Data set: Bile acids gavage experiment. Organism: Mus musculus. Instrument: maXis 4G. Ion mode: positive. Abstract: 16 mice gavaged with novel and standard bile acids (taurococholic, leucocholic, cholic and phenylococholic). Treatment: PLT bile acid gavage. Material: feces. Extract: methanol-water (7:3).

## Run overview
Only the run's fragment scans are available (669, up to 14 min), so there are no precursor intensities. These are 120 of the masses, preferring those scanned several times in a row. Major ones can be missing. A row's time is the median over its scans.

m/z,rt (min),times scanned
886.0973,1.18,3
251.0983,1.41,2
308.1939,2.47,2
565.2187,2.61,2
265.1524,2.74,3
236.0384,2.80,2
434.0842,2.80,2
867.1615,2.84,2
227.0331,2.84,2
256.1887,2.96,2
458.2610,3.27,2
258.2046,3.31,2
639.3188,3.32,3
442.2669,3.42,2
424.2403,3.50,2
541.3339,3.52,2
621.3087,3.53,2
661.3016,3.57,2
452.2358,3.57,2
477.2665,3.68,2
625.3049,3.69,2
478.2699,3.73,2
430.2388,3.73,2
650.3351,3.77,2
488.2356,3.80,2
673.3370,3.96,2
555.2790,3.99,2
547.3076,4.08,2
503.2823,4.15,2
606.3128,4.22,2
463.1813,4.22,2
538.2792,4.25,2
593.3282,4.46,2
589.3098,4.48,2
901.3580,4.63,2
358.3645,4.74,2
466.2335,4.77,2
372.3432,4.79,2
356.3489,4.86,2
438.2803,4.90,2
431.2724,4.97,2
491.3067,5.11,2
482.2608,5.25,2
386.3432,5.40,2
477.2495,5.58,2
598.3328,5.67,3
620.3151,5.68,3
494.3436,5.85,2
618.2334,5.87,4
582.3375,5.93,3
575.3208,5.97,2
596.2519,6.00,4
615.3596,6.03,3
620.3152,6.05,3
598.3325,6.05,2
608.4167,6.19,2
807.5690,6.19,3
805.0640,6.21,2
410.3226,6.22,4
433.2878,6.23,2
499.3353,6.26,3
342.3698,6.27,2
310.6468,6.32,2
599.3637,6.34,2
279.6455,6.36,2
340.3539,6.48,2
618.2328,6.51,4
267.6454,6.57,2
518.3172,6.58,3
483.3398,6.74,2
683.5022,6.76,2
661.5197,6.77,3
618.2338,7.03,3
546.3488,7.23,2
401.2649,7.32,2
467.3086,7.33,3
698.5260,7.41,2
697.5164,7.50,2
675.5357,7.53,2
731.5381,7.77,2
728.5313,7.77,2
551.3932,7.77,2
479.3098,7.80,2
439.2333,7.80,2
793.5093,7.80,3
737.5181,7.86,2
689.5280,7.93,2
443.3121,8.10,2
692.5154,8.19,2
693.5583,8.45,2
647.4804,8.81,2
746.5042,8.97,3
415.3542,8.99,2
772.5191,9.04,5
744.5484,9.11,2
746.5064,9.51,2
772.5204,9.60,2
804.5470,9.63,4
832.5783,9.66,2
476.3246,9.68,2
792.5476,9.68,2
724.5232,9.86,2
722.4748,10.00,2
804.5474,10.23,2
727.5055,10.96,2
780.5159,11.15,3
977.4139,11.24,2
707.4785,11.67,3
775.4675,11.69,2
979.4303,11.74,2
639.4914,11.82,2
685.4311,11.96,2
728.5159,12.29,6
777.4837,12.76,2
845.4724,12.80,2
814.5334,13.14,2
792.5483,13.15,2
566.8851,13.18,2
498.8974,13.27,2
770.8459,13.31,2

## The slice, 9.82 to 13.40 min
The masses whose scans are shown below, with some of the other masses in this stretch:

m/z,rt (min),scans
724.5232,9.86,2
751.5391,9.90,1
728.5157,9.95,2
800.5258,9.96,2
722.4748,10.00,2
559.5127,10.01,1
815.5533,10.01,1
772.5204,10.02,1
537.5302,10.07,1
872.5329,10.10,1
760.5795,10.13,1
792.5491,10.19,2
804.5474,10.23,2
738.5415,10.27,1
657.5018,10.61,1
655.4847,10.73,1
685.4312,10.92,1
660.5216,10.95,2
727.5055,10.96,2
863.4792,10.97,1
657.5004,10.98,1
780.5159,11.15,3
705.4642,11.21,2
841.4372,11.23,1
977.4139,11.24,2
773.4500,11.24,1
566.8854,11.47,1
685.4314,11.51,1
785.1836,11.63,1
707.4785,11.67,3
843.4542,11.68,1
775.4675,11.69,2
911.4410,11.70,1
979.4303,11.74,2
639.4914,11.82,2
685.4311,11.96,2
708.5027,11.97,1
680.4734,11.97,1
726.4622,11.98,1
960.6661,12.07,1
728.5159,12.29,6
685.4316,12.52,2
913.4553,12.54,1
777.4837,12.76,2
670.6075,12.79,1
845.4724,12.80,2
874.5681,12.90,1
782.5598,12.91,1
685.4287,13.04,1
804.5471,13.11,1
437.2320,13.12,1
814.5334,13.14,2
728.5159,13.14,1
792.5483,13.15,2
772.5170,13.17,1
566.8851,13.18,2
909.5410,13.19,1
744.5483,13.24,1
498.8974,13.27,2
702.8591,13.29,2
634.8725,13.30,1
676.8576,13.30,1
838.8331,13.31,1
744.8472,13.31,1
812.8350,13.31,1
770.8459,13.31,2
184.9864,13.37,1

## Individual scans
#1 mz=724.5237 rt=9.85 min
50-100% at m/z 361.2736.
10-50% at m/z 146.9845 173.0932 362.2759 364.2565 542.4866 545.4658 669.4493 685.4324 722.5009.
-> Composition C41H75NO7P+; not identified further.

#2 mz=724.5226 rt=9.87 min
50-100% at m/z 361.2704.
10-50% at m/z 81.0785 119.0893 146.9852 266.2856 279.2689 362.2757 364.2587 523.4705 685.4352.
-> Composition C41H75NO7P+; not identified further.

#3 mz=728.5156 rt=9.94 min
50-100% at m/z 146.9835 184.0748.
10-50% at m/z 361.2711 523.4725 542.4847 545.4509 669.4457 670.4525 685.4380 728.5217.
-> Ion formula probably C38H76NNaO8P+. (p = 0.75). Class: Glycerophospholipids.
Peak assignments: 146.9835 = C4H4O4P+; 361.2711 = C21H38NaO3+; 669.4457 = C35H67NaO8P+ loss of C3H9N; 728.5217 = C38H76NNaO8P+ (precursor)

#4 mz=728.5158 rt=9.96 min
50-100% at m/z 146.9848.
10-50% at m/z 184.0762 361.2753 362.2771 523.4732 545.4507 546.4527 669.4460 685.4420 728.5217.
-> Ion formula probably C38H76NNaO8P+. (p = 0.75). Class: Glycerophospholipids.
Peak assignments: 146.9848 = C4H4O4P+; 184.0762 = C12H10NO+; 361.2753 = C23H37O3+; 546.4527 = C32H61NNaO4+; 669.4460 = C35H67NaO8P+ loss of C3H9N; 728.5217 = C38H76NNaO8P+ (precursor)

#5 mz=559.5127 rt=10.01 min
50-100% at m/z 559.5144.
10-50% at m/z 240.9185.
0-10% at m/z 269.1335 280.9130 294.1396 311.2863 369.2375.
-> Ion formula probably C34H68N2NaO2+. This ion alone may not settle the call.

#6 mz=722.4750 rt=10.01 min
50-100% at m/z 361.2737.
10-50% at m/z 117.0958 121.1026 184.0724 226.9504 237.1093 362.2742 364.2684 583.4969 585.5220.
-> By mass alone: 121.1026 C9H13+.

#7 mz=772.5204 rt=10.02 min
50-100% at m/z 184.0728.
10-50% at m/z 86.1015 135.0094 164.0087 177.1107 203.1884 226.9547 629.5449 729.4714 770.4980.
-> Ion formula probably C45H75NO7P+.
Peak assignments: 184.0728 = C5H15NO4P+; 729.4714 = C42H68NO7P+•

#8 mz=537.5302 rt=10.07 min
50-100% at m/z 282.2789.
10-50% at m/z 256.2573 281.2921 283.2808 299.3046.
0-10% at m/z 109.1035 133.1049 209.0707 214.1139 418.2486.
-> [M+H]+ of C34H68N2O2; probably N-[2-(hexadecanoylamino)ethyl]hexadecanamide, CCCCCCCCCCCCCCCC(=O)NCCNC(=O)CCCCCCCCCCCCCCC or a near isomer. (p = 0.70).
Peak assignments: 282.2789 = C18H36NO+; 299.3046 = C18H39N2O+

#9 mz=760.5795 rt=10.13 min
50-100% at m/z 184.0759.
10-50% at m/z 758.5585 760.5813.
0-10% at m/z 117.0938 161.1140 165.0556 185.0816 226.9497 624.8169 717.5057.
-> Probably PC 34:1, C42H82NO8P, as [M+H]+. (p = 0.75).
Peak assignments: 165.0556 = C9H9O3+; 184.0759 = C12H10NO+; 760.5813 = C42H83NO8P+ (precursor)

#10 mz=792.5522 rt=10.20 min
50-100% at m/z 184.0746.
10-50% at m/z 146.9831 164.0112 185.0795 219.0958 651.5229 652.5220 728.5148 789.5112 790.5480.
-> Ion formula probably C45H79NO8P+. (p = 0.75). Class: Glycerophospholipids.
Peak assignments: 164.0112 = C4H7NO4P+

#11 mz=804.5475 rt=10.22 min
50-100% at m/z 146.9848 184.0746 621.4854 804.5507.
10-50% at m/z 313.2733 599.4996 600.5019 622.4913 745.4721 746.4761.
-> Ion C44H80NNaO8P+, likely [M+Na]+ of C44H80NO8P; structure open. (p = 0.80). Class: Glycerophospholipids.
Peak assignments: 146.9848 = C4H4O4P+; 313.2733 = C19H37O3+

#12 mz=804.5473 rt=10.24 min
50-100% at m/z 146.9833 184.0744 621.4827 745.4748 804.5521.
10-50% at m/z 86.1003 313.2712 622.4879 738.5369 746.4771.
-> Ion C44H80NNaO8P+, likely [M+Na]+ of C44H80NO8P; structure open. (p = 0.80). Class: Glycerophospholipids.
Peak assignments: 146.9833 = C4H4O4P+; 738.5369 = C40H78NNaO7P+ loss of C4H2O; 745.4748 = C41H71NaO8P+ loss of C3H9N; 804.5521 = C44H80NNaO8P+ (precursor)

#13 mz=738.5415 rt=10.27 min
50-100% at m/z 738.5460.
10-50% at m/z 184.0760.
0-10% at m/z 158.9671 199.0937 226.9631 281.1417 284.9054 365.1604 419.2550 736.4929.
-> Ion formula probably C42H77NO7P+.

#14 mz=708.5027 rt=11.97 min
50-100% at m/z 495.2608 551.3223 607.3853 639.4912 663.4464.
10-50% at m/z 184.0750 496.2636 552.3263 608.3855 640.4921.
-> Losses from the precursor: C2H7N to 663.4464. Tentative formulas, best first: C40H70NO9+ 0.24.

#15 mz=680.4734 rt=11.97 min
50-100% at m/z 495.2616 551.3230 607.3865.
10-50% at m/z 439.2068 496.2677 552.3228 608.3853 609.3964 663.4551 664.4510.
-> Ion formula probably C42H67NO4P+. A better scan would help confirm this.

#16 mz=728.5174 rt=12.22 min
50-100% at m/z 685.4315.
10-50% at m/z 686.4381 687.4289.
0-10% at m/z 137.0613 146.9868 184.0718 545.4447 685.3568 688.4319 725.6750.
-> Ion formula probably C38H76NNaO8P+. The call may need more than this one scan. Much of the strong signal is not assigned to this ion.

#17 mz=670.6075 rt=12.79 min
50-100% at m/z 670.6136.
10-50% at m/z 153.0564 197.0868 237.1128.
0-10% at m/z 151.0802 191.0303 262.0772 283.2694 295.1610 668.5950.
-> Ion formula probably C42H81NNaO3+. This ion alone may not settle the call.

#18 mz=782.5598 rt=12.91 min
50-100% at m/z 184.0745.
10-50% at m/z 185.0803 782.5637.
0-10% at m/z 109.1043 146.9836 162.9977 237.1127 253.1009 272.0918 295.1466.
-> Ion formula probably C42H82NNaO8P+. (p = 0.76). Class: Glycerophospholipids.
Peak assignments: 146.9836 = C4H4O4P+; 237.1127 = C13H17O4+; 782.5637 = C42H82NNaO8P+ (precursor)

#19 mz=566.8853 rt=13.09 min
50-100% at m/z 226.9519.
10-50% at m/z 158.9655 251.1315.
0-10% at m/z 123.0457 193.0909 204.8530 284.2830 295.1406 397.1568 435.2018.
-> Reads as salt cluster ion. A better scan would help confirm this. (p = 0.84)

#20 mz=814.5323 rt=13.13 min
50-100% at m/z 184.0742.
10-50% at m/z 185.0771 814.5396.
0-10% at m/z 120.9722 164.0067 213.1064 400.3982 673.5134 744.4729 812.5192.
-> Composition C45H78NNaO8P+; not identified further. (p = 0.94) Class: Glycerophospholipids. A better scan would help confirm this.

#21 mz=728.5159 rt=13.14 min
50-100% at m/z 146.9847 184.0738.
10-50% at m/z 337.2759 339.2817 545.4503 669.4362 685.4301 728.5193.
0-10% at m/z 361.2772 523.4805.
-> Ion C40H75NO8P+, likely [M+H]+ of C40H74NO8P; structure open. (p = 0.75). Class: Glycerophospholipids.
Peak assignments: 146.9847 = C4H4O4P+; 184.0738 = C5H15NO4P+; 337.2759 = C21H37O3+; 728.5193 = C40H75NO8P+ (precursor)

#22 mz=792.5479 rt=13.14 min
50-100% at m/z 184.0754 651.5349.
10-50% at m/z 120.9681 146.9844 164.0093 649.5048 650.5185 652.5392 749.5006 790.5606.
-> Ion formula probably C45H79NO8P+. (p = 0.89). Class: Glycerophospholipids.
Peak assignments: 120.9681 = C2H2O4P+; 146.9844 = C4H4O4P+; 184.0754 = C12H10NO+; 650.5185 = C42H68NO4+; 651.5349 = C43H71O4+; 749.5006 = C42H72NO8P+•

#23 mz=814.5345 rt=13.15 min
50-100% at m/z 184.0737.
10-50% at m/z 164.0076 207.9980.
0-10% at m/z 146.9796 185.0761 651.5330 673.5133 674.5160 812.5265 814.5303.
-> Composition C45H78NNaO8P+; not identified further. (p = 0.93). Class: Glycerophospholipids. A better scan would help confirm this.
Peak assignments: 164.0076 = C2H8NNaO4P+; 207.9980 = C3H8NNaO6P+; 814.5303 = C45H78NNaO8P+ (precursor)

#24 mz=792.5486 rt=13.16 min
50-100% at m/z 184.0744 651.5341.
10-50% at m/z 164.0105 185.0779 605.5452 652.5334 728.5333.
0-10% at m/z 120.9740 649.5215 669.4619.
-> Ion formula probably C45H79NO8P+. (p = 0.82). Class: Glycerophospholipids.
Peak assignments: 164.0105 = C4H7NO4P+; 184.0744 = C5H15NO4P+; 728.5333 = C44H75NO5P+ loss of CH2O2 + H2O

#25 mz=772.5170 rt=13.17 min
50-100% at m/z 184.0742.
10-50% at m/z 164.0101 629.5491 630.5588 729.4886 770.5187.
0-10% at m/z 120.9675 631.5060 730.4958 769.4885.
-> Ion formula probably C43H76NNaO7P+. This ion alone may not settle the call. (p = 0.83).
Peak assignments: 120.9675 = C2H2O4P+; 630.5588 = C42H73NNaO+; 631.5060 = C41H68NaO3+; 729.4886 = C41H71NaO7P+ loss of C2H5N

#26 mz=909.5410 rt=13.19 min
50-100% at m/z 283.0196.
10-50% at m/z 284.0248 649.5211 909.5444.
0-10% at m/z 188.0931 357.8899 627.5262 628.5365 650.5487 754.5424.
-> Ion C47H83NaO13P+, likely [M+Na]+ of C47H83O13P; structure open. (p = 0.88) Class: Glycerophospholipids.

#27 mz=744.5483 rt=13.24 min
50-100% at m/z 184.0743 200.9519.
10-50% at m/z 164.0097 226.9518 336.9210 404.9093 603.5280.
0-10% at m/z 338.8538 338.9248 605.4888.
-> Ion formula probably C41H79NO8P+. Much of the strong signal is not assigned to this ion.

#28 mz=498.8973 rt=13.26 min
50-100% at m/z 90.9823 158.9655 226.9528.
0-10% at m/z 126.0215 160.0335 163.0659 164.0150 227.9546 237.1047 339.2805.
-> Reads as salt cluster ion. A better scan would help confirm this. (p = 0.78)

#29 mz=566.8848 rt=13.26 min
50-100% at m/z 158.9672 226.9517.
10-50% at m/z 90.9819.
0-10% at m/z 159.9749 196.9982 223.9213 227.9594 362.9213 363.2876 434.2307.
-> Reads as salt cluster ion. (p = 0.80)

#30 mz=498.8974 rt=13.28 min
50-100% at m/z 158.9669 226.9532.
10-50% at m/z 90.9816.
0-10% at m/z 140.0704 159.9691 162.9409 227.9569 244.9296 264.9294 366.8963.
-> Reads as salt cluster ion. (p = 0.80)

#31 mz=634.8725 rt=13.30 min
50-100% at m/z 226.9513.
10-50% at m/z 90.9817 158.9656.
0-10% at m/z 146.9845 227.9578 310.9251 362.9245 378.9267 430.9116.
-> Reads as salt cluster ion. (p = 0.80)

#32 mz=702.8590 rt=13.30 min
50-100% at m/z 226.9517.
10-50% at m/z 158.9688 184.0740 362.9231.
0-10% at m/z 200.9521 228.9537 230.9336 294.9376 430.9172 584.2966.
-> Reads as salt cluster ion. A better scan would help confirm this. (p = 0.89)

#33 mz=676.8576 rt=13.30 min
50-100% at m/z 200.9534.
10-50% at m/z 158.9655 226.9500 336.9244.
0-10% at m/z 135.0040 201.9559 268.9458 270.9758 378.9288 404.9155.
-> Reads as inorganic or metal-containing ion. (p = 0.80)

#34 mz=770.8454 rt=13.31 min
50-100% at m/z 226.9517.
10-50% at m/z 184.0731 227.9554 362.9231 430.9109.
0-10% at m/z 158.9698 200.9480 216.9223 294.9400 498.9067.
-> Reads as salt cluster ion. A better scan would help confirm this. (p = 0.88)

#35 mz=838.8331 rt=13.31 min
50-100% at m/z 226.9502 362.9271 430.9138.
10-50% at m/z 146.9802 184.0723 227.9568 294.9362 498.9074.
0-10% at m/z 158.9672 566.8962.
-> Reads as salt cluster ion. (p = 0.71)

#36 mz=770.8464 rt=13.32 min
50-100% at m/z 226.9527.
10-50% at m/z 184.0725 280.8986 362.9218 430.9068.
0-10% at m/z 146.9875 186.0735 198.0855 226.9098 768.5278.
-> Reads as salt cluster ion. A better scan would help confirm this. (p = 0.88)

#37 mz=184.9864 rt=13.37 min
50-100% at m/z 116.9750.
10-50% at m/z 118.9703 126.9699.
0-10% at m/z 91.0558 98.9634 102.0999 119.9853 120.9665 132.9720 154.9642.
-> Reads as inorganic or metal-containing ion. (p = 0.80)

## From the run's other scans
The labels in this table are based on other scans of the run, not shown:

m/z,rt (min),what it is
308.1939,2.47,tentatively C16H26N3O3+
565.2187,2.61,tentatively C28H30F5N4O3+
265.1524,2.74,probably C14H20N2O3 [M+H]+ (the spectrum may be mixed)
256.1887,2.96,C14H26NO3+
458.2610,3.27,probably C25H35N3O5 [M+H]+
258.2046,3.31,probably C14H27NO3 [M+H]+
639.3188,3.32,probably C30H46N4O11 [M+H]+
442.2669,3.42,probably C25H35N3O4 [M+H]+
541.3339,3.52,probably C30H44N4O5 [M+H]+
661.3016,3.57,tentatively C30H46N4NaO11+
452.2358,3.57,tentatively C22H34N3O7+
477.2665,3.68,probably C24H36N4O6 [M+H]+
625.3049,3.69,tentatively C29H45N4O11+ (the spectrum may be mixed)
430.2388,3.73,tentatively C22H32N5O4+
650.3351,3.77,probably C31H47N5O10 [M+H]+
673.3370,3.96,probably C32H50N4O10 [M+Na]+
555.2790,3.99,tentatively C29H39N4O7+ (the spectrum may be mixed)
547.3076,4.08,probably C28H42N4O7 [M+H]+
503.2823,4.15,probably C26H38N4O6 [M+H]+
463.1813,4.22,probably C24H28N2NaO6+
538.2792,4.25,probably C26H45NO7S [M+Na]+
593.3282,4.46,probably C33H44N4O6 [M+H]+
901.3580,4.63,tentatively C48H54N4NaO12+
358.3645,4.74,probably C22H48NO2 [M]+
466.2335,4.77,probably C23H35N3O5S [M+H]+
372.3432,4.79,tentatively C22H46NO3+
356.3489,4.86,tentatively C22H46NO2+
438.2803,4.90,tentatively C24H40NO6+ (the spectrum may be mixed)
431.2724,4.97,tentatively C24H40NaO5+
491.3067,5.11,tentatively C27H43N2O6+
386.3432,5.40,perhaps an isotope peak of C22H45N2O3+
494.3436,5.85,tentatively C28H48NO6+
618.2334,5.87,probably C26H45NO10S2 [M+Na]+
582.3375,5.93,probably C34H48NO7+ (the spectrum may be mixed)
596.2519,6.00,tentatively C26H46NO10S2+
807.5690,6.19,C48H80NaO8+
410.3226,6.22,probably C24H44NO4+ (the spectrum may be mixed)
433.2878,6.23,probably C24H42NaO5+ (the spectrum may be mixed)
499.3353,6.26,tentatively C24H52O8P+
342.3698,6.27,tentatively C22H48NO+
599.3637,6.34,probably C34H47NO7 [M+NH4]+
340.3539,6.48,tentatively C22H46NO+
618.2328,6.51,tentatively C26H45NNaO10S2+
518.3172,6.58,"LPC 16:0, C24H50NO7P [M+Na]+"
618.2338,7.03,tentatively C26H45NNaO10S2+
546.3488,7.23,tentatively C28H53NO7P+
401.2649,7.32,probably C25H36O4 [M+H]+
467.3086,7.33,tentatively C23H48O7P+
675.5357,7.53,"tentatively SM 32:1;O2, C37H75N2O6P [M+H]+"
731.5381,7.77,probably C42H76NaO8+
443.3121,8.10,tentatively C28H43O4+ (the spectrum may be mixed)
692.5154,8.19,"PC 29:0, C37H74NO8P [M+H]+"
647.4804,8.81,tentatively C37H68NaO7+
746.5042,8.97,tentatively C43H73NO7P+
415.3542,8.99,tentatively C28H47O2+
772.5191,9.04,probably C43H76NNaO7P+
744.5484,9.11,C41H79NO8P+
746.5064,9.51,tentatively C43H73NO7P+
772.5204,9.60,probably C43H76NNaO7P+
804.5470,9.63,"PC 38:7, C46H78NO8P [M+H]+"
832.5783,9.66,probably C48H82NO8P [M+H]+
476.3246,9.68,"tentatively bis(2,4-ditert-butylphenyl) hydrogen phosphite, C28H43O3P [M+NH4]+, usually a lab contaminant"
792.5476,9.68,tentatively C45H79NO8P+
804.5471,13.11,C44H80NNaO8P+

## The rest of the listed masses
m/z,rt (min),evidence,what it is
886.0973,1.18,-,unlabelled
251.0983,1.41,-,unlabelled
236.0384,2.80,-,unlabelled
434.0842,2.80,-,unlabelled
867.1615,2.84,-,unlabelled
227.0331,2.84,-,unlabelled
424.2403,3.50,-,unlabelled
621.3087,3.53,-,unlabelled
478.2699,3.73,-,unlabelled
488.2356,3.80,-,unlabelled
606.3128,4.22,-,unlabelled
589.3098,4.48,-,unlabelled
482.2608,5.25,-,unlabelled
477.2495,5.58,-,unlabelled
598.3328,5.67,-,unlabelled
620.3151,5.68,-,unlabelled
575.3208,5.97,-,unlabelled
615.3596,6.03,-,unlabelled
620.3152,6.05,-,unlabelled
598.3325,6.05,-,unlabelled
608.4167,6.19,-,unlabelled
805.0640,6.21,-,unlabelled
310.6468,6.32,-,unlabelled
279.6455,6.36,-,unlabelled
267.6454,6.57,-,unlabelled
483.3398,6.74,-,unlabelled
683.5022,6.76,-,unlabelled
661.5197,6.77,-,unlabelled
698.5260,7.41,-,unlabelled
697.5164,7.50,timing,probably [M+Na]+ of the molecule that gives 675.5357 (tentatively SM 32:1;O2)
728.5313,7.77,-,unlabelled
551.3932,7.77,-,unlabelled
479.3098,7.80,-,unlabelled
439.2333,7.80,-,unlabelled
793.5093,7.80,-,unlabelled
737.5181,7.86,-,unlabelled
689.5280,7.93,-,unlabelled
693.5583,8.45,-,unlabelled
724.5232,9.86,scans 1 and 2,probably C41H75NO7P+
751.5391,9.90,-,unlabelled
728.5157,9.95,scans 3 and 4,tentatively C38H76NNaO8P+
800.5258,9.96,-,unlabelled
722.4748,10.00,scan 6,unlabelled
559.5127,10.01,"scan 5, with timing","probably [M+Na]+ of the molecule that gives 537.5302 (likely N-[2-(hexadecanoylamino)ethyl]hexadecanamide or an isomer), usually a lab contaminant"
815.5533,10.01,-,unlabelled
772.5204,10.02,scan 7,tentatively C45H75NO7P+
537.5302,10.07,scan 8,"likely N-[2-(hexadecanoylamino)ethyl]hexadecanamide or an isomer, C34H68N2O2 [M+H]+, usually a lab contaminant"
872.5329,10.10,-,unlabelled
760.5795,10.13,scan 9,"likely PC 34:1, C42H82NO8P [M+H]+"
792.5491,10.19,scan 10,tentatively C45H79NO8P+
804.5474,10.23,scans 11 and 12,probably C44H80NO8P [M+Na]+
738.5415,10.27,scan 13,tentatively C42H77NO7P+
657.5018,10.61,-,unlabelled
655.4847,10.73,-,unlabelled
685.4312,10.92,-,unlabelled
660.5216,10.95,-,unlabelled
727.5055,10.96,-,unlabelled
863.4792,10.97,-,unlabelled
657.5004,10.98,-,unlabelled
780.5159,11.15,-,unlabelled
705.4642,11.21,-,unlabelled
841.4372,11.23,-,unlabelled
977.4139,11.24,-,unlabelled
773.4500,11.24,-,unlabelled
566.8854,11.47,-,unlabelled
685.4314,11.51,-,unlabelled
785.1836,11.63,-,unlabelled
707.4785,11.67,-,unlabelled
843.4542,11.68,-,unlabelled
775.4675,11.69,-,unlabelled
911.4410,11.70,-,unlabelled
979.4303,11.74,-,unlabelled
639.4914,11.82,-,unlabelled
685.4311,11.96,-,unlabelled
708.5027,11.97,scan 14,unlabelled
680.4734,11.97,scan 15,tentatively C42H67NO4P+
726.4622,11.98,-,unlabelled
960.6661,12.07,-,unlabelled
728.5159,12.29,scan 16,tentatively C38H76NNaO8P+ (the spectrum may be mixed)
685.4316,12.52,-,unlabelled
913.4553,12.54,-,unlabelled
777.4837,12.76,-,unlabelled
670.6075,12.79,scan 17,tentatively C42H81NNaO3+
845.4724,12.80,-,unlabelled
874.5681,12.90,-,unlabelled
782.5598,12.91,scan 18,tentatively C42H82NNaO8P+
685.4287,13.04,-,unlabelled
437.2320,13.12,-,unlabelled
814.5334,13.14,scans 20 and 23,probably C45H78NNaO8P+
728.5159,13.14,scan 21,probably C40H74NO8P [M+H]+
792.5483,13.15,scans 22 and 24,tentatively C45H79NO8P+
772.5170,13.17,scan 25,tentatively C43H76NNaO7P+
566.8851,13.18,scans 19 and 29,probably a salt cluster ion
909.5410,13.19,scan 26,probably C47H83O13P [M+Na]+
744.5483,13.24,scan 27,tentatively C41H79NO8P+ (the spectrum may be mixed)
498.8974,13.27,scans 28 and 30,probably a salt cluster ion
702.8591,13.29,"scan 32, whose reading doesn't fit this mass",unlabelled
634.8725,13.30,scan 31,probably a salt cluster ion
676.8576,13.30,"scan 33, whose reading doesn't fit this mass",unlabelled
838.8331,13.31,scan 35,probably a salt cluster ion
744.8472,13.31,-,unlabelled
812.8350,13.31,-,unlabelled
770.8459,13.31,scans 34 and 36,probably a salt cluster ion
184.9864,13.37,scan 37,probably an inorganic or metal-containing ion

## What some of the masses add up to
- At 7.53 min, 2 masses probably come from one molecule, tentatively SM 32:1;O2 (C37H75N2O6P): 675.5357 [M+H]+ and 697.5164 [M+Na]+.
- At 10.07 min, 2 masses probably come from one molecule, likely N-[2-(hexadecanoylamino)ethyl]hexadecanamide or an isomer (C34H68N2O2), usually a lab contaminant: 537.5302 [M+H]+ and 559.5127 [M+Na]+.